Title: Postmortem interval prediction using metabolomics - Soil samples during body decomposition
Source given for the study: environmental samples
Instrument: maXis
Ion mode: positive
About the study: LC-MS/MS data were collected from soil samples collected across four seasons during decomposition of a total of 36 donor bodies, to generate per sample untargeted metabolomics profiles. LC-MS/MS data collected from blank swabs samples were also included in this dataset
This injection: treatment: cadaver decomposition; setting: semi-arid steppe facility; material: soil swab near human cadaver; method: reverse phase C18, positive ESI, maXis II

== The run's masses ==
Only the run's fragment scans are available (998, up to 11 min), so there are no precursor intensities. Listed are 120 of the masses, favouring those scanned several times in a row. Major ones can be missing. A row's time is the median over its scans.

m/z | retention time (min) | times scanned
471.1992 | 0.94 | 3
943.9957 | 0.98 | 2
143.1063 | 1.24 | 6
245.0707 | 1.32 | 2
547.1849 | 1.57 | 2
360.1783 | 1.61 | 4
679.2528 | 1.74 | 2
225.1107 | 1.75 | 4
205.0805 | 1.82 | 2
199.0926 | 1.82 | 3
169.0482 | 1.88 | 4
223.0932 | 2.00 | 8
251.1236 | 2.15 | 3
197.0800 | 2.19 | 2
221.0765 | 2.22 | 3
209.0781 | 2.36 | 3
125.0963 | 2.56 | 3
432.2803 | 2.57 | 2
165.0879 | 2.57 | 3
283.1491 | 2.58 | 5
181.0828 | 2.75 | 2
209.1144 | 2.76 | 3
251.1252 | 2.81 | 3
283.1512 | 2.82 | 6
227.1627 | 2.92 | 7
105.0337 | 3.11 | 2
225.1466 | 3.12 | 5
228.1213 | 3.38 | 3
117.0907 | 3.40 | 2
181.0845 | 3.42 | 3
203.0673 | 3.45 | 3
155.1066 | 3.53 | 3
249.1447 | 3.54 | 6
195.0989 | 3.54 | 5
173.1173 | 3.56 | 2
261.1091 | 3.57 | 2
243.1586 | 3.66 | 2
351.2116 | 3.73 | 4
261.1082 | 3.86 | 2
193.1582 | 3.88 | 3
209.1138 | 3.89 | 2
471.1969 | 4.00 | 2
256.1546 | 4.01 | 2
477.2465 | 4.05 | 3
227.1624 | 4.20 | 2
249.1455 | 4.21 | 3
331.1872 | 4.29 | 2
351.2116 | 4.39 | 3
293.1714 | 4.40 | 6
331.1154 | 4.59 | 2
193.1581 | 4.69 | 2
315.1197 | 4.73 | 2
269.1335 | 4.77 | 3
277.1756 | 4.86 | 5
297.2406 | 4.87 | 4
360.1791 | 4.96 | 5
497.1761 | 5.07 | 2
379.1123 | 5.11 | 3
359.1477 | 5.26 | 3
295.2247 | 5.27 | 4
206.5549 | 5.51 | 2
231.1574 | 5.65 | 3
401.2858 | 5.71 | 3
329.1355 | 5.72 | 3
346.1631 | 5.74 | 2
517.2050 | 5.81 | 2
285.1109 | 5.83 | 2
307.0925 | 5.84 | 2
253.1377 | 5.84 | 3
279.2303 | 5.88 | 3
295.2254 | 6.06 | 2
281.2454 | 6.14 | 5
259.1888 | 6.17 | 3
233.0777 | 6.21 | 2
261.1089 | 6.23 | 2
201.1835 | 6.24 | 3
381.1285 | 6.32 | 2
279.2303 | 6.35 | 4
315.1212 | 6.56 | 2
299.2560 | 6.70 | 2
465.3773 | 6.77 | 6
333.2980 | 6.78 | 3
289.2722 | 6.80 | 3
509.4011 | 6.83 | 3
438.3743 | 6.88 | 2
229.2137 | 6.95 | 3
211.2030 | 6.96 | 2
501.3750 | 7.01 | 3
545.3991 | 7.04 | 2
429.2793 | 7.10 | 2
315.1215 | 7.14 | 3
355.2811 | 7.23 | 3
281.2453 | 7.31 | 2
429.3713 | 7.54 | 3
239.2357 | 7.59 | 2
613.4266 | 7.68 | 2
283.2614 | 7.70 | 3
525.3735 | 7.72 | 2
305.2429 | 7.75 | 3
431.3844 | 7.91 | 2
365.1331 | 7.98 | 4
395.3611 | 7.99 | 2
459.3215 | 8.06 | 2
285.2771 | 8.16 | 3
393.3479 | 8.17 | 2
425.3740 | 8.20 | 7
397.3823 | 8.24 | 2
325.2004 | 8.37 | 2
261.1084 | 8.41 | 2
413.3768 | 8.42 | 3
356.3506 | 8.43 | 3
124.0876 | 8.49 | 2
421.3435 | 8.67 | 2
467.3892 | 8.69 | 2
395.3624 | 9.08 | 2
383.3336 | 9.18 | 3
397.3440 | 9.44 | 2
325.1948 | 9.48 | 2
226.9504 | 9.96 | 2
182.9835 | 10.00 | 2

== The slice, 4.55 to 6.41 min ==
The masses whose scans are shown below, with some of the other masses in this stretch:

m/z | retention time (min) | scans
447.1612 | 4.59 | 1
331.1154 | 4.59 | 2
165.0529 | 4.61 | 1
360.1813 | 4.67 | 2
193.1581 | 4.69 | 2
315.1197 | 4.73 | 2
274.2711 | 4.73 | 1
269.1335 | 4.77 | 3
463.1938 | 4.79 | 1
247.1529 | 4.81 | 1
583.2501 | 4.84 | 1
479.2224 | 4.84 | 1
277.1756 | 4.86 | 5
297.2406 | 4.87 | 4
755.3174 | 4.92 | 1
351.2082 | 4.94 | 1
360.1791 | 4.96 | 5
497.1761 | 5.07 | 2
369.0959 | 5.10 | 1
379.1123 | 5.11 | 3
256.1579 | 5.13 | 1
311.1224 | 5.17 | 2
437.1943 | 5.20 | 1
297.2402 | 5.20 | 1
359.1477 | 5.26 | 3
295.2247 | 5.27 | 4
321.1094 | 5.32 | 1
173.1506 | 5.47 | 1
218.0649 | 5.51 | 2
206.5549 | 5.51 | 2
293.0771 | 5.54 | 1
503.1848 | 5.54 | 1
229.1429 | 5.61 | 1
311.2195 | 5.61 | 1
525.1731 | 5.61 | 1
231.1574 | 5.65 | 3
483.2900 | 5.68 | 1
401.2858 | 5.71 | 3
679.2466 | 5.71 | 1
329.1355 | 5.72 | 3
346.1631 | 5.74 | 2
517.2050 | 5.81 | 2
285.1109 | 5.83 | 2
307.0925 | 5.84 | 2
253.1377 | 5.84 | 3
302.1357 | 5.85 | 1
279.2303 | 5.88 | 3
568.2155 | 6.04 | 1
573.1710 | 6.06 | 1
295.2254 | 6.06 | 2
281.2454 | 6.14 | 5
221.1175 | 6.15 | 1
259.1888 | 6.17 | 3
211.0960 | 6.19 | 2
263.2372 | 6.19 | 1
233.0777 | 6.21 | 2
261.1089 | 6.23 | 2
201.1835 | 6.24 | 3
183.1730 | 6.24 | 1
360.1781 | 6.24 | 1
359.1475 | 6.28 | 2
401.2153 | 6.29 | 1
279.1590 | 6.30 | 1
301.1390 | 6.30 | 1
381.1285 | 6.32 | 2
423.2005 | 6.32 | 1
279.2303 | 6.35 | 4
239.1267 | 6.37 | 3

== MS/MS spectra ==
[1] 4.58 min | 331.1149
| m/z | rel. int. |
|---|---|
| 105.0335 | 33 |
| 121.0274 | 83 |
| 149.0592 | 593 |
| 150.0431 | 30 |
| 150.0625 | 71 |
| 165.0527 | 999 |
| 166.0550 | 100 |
Ion C18H19O6+, likely [M+H]+ of C18H18O6; structure open. Class: Benzene and substituted derivatives.
Annotated peaks:
121.0274 C7H5O2+
149.0592 C9H9O2+ (loss of C9H10O4)
165.0527 C9H9O3+ (loss of C9H10O3)
Ranked candidates for C18H18O6 [M+H]+:
O=C(OCCOCCOC(=O)c1ccc(O)cc1)c1ccccc1 (in silico) (0.17)
O=C(OCCOCCOC(=O)c1ccccc1O)c1ccccc1 (in silico) (0.06)
something else (0.77)

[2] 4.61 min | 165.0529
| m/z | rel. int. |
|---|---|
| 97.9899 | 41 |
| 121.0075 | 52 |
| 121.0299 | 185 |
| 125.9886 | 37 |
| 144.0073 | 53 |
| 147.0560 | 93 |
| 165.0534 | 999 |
Tentative composition C9H9O3+. A better scan would help confirm this.

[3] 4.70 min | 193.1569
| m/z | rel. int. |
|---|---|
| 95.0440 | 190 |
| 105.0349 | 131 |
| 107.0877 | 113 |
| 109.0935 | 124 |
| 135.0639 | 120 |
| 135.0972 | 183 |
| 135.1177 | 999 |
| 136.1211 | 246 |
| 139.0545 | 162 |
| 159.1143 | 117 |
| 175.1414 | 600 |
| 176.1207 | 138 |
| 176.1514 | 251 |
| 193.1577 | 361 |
Ion formula C13H21O+; adduct and structure open. A better scan would help confirm this. Some main peaks are unassigned, so the spectrum may be mixed.

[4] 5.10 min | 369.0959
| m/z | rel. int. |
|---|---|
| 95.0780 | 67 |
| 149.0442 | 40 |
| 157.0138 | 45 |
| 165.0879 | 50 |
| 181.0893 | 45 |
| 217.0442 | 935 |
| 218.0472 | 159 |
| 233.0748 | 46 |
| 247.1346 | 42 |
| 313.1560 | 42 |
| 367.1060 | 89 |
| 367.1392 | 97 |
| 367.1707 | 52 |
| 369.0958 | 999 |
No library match. Tentative formulas, best first: C12H21N2O9S+, score 0.08.

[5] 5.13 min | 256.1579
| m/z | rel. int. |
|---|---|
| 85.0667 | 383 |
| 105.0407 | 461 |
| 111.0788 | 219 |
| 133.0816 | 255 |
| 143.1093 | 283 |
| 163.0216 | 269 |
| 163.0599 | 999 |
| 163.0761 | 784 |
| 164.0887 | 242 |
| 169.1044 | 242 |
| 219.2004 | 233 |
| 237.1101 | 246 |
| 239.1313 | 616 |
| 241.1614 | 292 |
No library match. Formula: undetermined. Losses from the precursor: NH3 to 239.1313. By mass alone: 85.0667 C5H9O+.

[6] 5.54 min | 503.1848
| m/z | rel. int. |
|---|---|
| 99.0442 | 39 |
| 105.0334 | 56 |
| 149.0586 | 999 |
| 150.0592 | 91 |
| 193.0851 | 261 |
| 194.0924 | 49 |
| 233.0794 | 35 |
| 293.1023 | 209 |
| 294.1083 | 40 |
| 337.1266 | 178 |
Ion C26H31O10+, likely [M+H]+ of C26H30O10; structure open. Class: Benzene and substituted derivatives.
Annotated peaks:
105.0334 C7H5O+
149.0586 C9H9O2+
193.0851 C11H13O3+
293.1023 C15H17O6+
337.1266 C17H21O7+ (loss of C9H10O3)
Ranked candidates for C26H30O10 [M+H]+:
O=C(CCC(=O)OCCOCCOC(=O)c1ccccc1)OCCOCCOC(=O)c1ccccc1 (in silico) (0.22)
something else (0.78)

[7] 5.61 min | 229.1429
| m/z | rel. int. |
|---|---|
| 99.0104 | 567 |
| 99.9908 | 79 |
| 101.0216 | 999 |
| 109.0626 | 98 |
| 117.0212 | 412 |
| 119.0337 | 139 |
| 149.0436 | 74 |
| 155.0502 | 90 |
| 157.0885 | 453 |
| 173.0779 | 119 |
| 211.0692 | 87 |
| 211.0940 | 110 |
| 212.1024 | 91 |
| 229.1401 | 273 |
Tentative composition C12H21O4+. Another ion of the same compound would help confirm this. Some main peaks are unassigned, so the spectrum may be mixed.

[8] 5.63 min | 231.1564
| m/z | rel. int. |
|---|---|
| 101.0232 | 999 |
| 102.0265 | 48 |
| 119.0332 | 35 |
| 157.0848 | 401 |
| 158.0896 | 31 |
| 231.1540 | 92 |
[M+H]+ of C12H22O4, probably Dibutyl succinate, CCCCOC(=O)CCC(=O)OCCCC. Class: Fatty Acyls.
Annotated peaks:
101.0232 C4H5O3+ (loss of C8H18O)
157.0848 C8H13O3+ from *C(=O)CCC(=O)OCCCC
Ranked candidates for C12H22O4 [M+H]+:
Dibutyl succinate, CCCCOC(=O)CCC(=O)OCCCC (0.82)
something else (0.18)

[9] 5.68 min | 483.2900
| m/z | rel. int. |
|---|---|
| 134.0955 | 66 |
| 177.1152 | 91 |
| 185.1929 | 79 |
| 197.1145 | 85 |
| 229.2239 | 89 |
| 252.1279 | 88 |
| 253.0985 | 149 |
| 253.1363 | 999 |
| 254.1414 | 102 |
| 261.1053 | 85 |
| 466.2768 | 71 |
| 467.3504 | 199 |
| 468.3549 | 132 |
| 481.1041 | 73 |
Comes out with scan 8, and the two masses fit one molecule, C12H22O4, as [M+H]+ there and [2M+Na]+ here. That would make the ion C24H44NaO8+.

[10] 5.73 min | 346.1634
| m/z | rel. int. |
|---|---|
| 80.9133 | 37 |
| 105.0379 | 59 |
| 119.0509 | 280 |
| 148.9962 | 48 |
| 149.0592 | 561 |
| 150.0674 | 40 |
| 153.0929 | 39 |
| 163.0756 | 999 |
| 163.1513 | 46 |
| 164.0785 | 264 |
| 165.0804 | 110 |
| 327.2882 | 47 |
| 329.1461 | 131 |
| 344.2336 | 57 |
Tentative composition C19H24NO5+. Another ion of the same compound would help confirm this.
Annotated peaks:
119.0509 C8H7O+
149.0592 C9H9O2+ (loss of C10H15NO3)
163.0756 C10H11O2+ (loss of C9H13NO3)

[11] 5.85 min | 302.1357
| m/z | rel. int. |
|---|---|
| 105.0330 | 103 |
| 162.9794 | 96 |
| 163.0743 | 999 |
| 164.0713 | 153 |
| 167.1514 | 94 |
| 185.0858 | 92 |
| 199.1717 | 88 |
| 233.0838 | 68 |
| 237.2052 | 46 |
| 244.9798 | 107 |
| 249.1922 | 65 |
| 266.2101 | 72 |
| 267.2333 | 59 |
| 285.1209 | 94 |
Tentative composition C17H20NO4+. Another ion of the same compound would help confirm this.
Annotated peaks:
105.0330 C7H5O+ (loss of C10H15NO3)
163.0743 C10H11O2+ (loss of C7H9NO2)
164.0713 C9H10NO2+ (loss of C8H10O2)

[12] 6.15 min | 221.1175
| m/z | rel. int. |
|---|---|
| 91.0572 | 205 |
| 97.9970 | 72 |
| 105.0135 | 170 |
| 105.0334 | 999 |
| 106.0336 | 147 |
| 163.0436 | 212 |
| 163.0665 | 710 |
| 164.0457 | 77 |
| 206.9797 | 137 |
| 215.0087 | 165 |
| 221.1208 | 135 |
Ion formula C13H17O3+; adduct and structure open. A better scan would help confirm this. Some main peaks are unassigned, so the spectrum may be mixed.

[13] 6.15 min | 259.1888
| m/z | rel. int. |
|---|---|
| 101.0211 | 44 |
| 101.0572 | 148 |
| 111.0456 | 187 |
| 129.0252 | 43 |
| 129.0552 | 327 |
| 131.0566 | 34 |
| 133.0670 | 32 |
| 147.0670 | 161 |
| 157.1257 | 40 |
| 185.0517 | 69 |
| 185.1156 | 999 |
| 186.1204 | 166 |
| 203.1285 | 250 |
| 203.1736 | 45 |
Ion C14H27O4+, likely [M+H]+ of C14H26O4; structure open. Class: Fatty Acyls. A better scan would help confirm this.
Annotated peaks:
111.0456 C6H7O2+
129.0552 C6H9O3+ (loss of C8H18O)
147.0670 C6H11O4+ (loss of C8H16)
185.1156 C10H17O3+ (loss of C4H10O)
203.1285 C10H19O4+ (loss of C4H8)
Ranked candidates for C14H26O4 [M+H]+:
dibutyladipate, CCCCOC(=O)CCCCC(=O)OCCCC (0.20)
Diisobutyl adipate, CC(C)COC(=O)CCCCC(=O)OCC(C)C (0.13)
something else (0.67)

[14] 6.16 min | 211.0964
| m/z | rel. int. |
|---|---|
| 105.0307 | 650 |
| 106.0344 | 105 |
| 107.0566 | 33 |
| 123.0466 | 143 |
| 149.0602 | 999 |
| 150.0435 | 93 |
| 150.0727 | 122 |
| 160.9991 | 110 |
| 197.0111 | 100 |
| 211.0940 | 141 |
Ion formula C11H15O4+; adduct and structure open. A better scan would help confirm this.

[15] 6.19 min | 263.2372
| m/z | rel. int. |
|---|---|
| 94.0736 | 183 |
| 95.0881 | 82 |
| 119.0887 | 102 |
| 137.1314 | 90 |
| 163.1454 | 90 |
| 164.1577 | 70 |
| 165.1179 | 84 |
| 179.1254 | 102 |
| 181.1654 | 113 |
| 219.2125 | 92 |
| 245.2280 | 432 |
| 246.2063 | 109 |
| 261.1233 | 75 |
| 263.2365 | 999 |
Ion formula C18H31O+; adduct and structure open.

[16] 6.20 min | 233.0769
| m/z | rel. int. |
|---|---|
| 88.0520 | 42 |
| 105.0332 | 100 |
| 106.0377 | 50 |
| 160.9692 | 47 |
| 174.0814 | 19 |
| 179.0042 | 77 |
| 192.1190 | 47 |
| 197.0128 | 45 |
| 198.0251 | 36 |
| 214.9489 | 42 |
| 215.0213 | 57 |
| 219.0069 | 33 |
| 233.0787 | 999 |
Ion formula C11H14NaO4+; adduct and structure open. Another ion of the same compound would help confirm this.

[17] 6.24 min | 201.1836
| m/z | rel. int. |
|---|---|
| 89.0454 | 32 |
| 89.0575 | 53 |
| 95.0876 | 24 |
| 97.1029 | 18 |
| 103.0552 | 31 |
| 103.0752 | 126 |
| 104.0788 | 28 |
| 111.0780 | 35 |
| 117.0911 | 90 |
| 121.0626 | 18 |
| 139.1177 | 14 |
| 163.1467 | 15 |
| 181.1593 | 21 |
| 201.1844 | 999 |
Ion C12H25O2+, likely [M+H]+ of C12H24O2; structure open.

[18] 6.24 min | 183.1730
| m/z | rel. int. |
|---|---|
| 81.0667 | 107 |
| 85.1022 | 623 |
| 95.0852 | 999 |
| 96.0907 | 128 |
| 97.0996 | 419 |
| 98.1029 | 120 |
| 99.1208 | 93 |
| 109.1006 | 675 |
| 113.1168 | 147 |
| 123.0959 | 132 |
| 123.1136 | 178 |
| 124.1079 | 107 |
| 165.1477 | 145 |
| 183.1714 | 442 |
Elutes with scan 17, and the two masses fit one molecule, C12H24O2, as [M+H]+ there and [M+H-H2O]+ here. So this ion is probably C12H23O+.
Annotated peaks:
85.1022 C6H13+ (loss of C6H10O)
95.0852 C7H11+ (loss of C5H12O)
97.0996 C7H13+ (loss of C5H10O)
109.1006 C8H13+ (loss of C4H10O)
Ranked candidates for C12H24O2 [M+H-H2O]+:
Dodecanoic acid, CCCCCCCCCCCC(=O)O (0.23)
something else (0.77)

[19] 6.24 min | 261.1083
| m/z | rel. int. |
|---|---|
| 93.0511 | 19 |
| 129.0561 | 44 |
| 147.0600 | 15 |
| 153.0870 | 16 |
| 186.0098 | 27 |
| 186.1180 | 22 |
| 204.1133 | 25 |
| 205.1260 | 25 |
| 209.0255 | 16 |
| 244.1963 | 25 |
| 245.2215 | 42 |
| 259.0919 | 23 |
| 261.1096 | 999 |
Tentative composition C13H18NaO4+. Another ion of the same compound would help confirm this.

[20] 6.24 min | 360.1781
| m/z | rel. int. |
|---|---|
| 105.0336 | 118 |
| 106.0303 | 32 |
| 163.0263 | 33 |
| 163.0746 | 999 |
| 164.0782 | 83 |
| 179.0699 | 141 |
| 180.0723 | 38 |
Tentatively Di(propylene glycol) dibenzoate, CC(COCC(C)OC(=O)c1ccccc1)OC(=O)c1ccccc1 (C20H22O5, [M+NH4]+). Class: Benzene and substituted derivatives.
Annotated peaks:
105.0336 C7H5O+
163.0746 C10H11O2+ (loss of C10H15NO3)
179.0699 C10H11O3+ (loss of C10H15NO2)
Ranked candidates for C20H22O5 [M+NH4]+:
Di(propylene glycol) dibenzoate, CC(COCC(C)OC(=O)c1ccccc1)OC(=O)c1ccccc1 (0.60)
2-(2-benzoyloxypropoxy)propyl benzoate, CC(COC(=O)c1ccccc1)OCC(C)OC(=O)c1ccccc1 (0.14)
2-(1-benzoyloxypropan-2-yloxy)propyl benzoate, CC(COC(=O)c1ccccc1)OC(C)COC(=O)c1ccccc1 (0.06)
3-(3-benzoyloxypropoxy)propyl benzoate, O=C(OCCCOCCCOC(=O)c1ccccc1)c1ccccc1 (0.04)
something else (0.16)

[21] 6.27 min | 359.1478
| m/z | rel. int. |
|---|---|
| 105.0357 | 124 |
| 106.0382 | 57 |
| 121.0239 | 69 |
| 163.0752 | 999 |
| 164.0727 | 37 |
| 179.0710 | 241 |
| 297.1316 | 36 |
Ion formula C20H23O6+; adduct and structure open. A better scan would help confirm this.
Annotated peaks:
163.0752 C10H11O2+ (loss of C10H12O4)
179.0710 C10H11O3+ (loss of C10H12O3)

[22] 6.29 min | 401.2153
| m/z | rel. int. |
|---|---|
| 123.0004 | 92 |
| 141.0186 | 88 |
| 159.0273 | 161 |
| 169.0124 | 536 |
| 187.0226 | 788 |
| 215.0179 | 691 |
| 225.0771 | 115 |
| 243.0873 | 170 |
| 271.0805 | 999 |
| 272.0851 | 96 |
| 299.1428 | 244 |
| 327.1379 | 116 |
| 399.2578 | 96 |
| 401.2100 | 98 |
Ion C20H33O8+, likely [M+H]+ of C20H32O8; structure open. Class: Carboxylic acids and derivatives.
Annotated peaks:
141.0186 C6H5O4+
159.0273 C6H7O5+
169.0124 C7H5O5+
187.0226 C7H7O6+
215.0179 C8H7O7+ (loss of C12H26O)
225.0771 C11H13O5+ (loss of C9H20O3)
243.0873 C11H15O6+ (loss of C9H18O2)
271.0805 C12H15O7+ (loss of C8H18O)

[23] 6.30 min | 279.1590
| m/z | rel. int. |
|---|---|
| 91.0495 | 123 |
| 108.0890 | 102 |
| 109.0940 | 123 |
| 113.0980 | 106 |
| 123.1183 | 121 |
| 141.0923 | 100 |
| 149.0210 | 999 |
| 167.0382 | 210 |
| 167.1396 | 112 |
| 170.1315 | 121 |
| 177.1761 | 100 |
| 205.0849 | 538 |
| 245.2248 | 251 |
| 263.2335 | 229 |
Ion formula C16H23O4+; adduct and structure open. Some main peaks are unassigned, so the spectrum may be mixed.

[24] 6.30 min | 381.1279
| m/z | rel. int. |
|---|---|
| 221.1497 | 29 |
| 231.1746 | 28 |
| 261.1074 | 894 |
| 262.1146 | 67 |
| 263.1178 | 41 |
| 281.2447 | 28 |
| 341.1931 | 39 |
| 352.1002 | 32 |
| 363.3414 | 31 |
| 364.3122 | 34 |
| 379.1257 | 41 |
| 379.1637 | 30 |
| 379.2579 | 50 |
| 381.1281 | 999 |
Tentative composition C20H22NaO6+. A better scan would help confirm this.
Annotated peaks:
261.1074 C13H18NaO4+ (loss of C7H4O2)

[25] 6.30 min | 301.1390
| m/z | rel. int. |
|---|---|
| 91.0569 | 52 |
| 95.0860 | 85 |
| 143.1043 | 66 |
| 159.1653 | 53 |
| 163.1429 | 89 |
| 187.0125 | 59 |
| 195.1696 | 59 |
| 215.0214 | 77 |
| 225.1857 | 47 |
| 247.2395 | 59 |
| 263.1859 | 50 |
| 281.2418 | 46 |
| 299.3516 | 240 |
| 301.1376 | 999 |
Tentative composition C16H22NaO4+. A better scan would help confirm this.

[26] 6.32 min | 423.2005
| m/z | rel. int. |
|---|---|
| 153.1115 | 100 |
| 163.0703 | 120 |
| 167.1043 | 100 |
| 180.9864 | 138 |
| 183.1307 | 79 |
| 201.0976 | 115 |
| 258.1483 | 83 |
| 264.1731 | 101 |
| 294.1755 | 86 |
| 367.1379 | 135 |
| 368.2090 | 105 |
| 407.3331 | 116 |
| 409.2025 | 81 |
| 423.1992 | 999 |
Comes out with scan 22, and the two masses fit one molecule, C20H32O8, as [M+H]+ there and [M+Na]+ here. So this ion is probably C20H32NaO8+.

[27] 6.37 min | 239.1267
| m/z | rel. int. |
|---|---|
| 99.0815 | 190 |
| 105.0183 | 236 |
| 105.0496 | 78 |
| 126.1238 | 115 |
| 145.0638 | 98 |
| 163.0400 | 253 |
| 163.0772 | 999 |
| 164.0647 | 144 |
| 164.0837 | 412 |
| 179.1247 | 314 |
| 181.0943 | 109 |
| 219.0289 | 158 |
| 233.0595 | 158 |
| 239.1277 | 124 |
Ion C13H19O4+, likely [M+H]+ of C13H18O4; structure open. Class: Benzene and substituted derivatives. A better scan would help confirm this.
Annotated peaks:
99.0815 C6H11O+ (loss of C7H8O3)
105.0183 C3H5O4+ (loss of C10H14)
145.0638 C10H9O+
163.0772 C10H11O2+ (loss of C3H8O2)
239.1277 precursor

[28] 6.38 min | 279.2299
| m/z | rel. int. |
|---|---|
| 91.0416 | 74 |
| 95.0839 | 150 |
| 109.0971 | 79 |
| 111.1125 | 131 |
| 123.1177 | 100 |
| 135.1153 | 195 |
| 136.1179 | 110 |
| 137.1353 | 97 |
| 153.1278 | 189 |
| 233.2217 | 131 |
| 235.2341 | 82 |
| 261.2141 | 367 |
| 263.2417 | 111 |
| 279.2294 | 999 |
Ion formula C18H31O2+; adduct and structure open. A better scan would help confirm this.

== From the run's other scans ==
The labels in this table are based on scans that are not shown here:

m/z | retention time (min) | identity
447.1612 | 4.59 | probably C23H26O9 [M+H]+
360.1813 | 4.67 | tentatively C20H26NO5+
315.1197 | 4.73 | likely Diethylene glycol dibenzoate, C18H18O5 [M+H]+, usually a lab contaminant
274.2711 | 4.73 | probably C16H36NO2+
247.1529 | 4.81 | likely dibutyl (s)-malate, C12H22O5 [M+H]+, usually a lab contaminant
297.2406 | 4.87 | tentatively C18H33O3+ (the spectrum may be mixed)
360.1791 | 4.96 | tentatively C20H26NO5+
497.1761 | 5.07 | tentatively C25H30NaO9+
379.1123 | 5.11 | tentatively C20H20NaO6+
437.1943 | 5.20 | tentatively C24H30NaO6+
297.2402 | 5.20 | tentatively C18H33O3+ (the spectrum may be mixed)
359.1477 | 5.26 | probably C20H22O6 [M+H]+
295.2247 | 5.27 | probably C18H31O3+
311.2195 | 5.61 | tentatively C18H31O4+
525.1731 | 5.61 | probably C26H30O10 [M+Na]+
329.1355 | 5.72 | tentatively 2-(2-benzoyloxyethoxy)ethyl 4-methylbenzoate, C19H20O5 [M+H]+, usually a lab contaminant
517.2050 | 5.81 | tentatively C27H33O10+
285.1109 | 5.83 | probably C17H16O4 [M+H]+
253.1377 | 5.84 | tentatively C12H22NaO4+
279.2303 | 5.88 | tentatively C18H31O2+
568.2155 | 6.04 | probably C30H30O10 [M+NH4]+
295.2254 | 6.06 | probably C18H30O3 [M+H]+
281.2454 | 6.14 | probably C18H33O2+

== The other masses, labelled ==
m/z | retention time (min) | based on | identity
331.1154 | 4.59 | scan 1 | probably C18H18O6 [M+H]+
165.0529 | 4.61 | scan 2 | tentatively C9H9O3+
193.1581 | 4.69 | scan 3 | probably C13H21O+ (the spectrum may be mixed)
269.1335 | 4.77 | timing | probably [M+Na]+ of the molecule that gives 247.1529 (likely dibutyl (s)-malate), usually a lab contaminant
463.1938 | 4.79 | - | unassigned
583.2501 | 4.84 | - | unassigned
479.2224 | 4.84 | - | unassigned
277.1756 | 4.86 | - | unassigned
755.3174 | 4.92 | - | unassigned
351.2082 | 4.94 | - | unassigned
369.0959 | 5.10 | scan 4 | unassigned
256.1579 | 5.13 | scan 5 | unassigned
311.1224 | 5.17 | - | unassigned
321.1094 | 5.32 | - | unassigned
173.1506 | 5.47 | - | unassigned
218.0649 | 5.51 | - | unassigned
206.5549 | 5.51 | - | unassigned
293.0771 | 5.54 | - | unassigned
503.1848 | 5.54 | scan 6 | probably C26H30O10 [M+H]+
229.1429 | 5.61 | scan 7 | tentatively C12H21O4+ (the spectrum may be mixed)
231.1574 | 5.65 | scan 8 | likely Dibutyl succinate, C12H22O4 [M+H]+, usually a lab contaminant
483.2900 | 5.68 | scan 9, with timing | probably [2M+Na]+ of the molecule that gives 231.1574 (likely Dibutyl succinate), usually a lab contaminant
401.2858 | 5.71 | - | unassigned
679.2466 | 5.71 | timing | probably [2M+Na]+ of the molecule that gives 329.1355 (tentatively 2-(2-benzoyloxyethoxy)ethyl 4-methylbenzoate), usually a lab contaminant
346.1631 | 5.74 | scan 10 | tentatively C19H24NO5+
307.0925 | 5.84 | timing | probably [M+Na]+ of the molecule that gives 285.1109 (C17H16O4)
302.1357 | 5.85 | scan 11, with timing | probably [M+NH4]+ of the molecule that gives 285.1109 (C17H16O4)
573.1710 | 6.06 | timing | probably [M+Na]+ of the molecule that gives 568.2155 (C30H30O10)
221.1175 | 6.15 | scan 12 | probably C13H17O3+ (the spectrum may be mixed)
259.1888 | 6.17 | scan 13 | probably C14H26O4 [M+H]+
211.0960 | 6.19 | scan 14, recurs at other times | probably C11H15O4+ (perhaps background, or a peak's tail)
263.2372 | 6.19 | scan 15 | probably C18H31O+
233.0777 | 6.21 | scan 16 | probably C11H14NaO4+
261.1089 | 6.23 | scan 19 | tentatively C13H18NaO4+
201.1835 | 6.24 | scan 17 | probably C12H24O2 [M+H]+
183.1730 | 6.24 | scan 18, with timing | probably [M+H-H2O]+ of the molecule that gives 201.1835 (C12H24O2)
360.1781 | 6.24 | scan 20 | tentatively Di(propylene glycol) dibenzoate, C20H22O5 [M+NH4]+, usually a lab contaminant
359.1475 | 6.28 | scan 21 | probably C20H23O6+
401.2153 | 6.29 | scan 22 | probably C20H32O8 [M+H]+
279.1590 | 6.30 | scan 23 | probably C16H23O4+ (the spectrum may be mixed)
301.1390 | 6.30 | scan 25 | tentatively C16H22NaO4+
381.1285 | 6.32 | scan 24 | tentatively C20H22NaO6+
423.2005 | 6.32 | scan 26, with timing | probably [M+Na]+ of the molecule that gives 401.2153 (C20H32O8)
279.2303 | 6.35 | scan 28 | probably C18H31O2+
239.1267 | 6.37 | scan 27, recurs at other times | probably C13H18O4 [M+H]+ (perhaps background, or a peak's tail)

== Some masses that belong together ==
- At 4.81 min, 2 masses probably come from one molecule, likely dibutyl (s)-malate (C12H22O5), usually a lab contaminant: 247.1529 [M+H]+ and 269.1335 [M+Na]+.
- At 5.65 min, 2 masses probably come from one molecule, likely Dibutyl succinate (C12H22O4), usually a lab contaminant: 231.1574 [M+H]+ and 483.2900 [2M+Na]+.
- At 5.72 min, 2 masses probably come from one molecule, tentatively 2-(2-benzoyloxyethoxy)ethyl 4-methylbenzoate (C19H20O5), usually a lab contaminant: 329.1355 [M+H]+ and 679.2466 [2M+Na]+.
- At 5.83 min, 3 masses probably come from one molecule, C17H16O4: 285.1109 [M+H]+, 307.0925 [M+Na]+ and 302.1357 [M+NH4]+.
- At 6.04 min, 2 masses probably come from one molecule, C30H30O10: 568.2155 [M+NH4]+ and 573.1710 [M+Na]+.
- At 6.24 min, 2 masses probably come from one molecule, C12H24O2: 201.1835 [M+H]+ and 183.1730 [M+H-H2O]+.
- At 6.29 min, 2 masses probably come from one molecule, C20H32O8: 401.2153 [M+H]+ and 423.2005 [M+Na]+.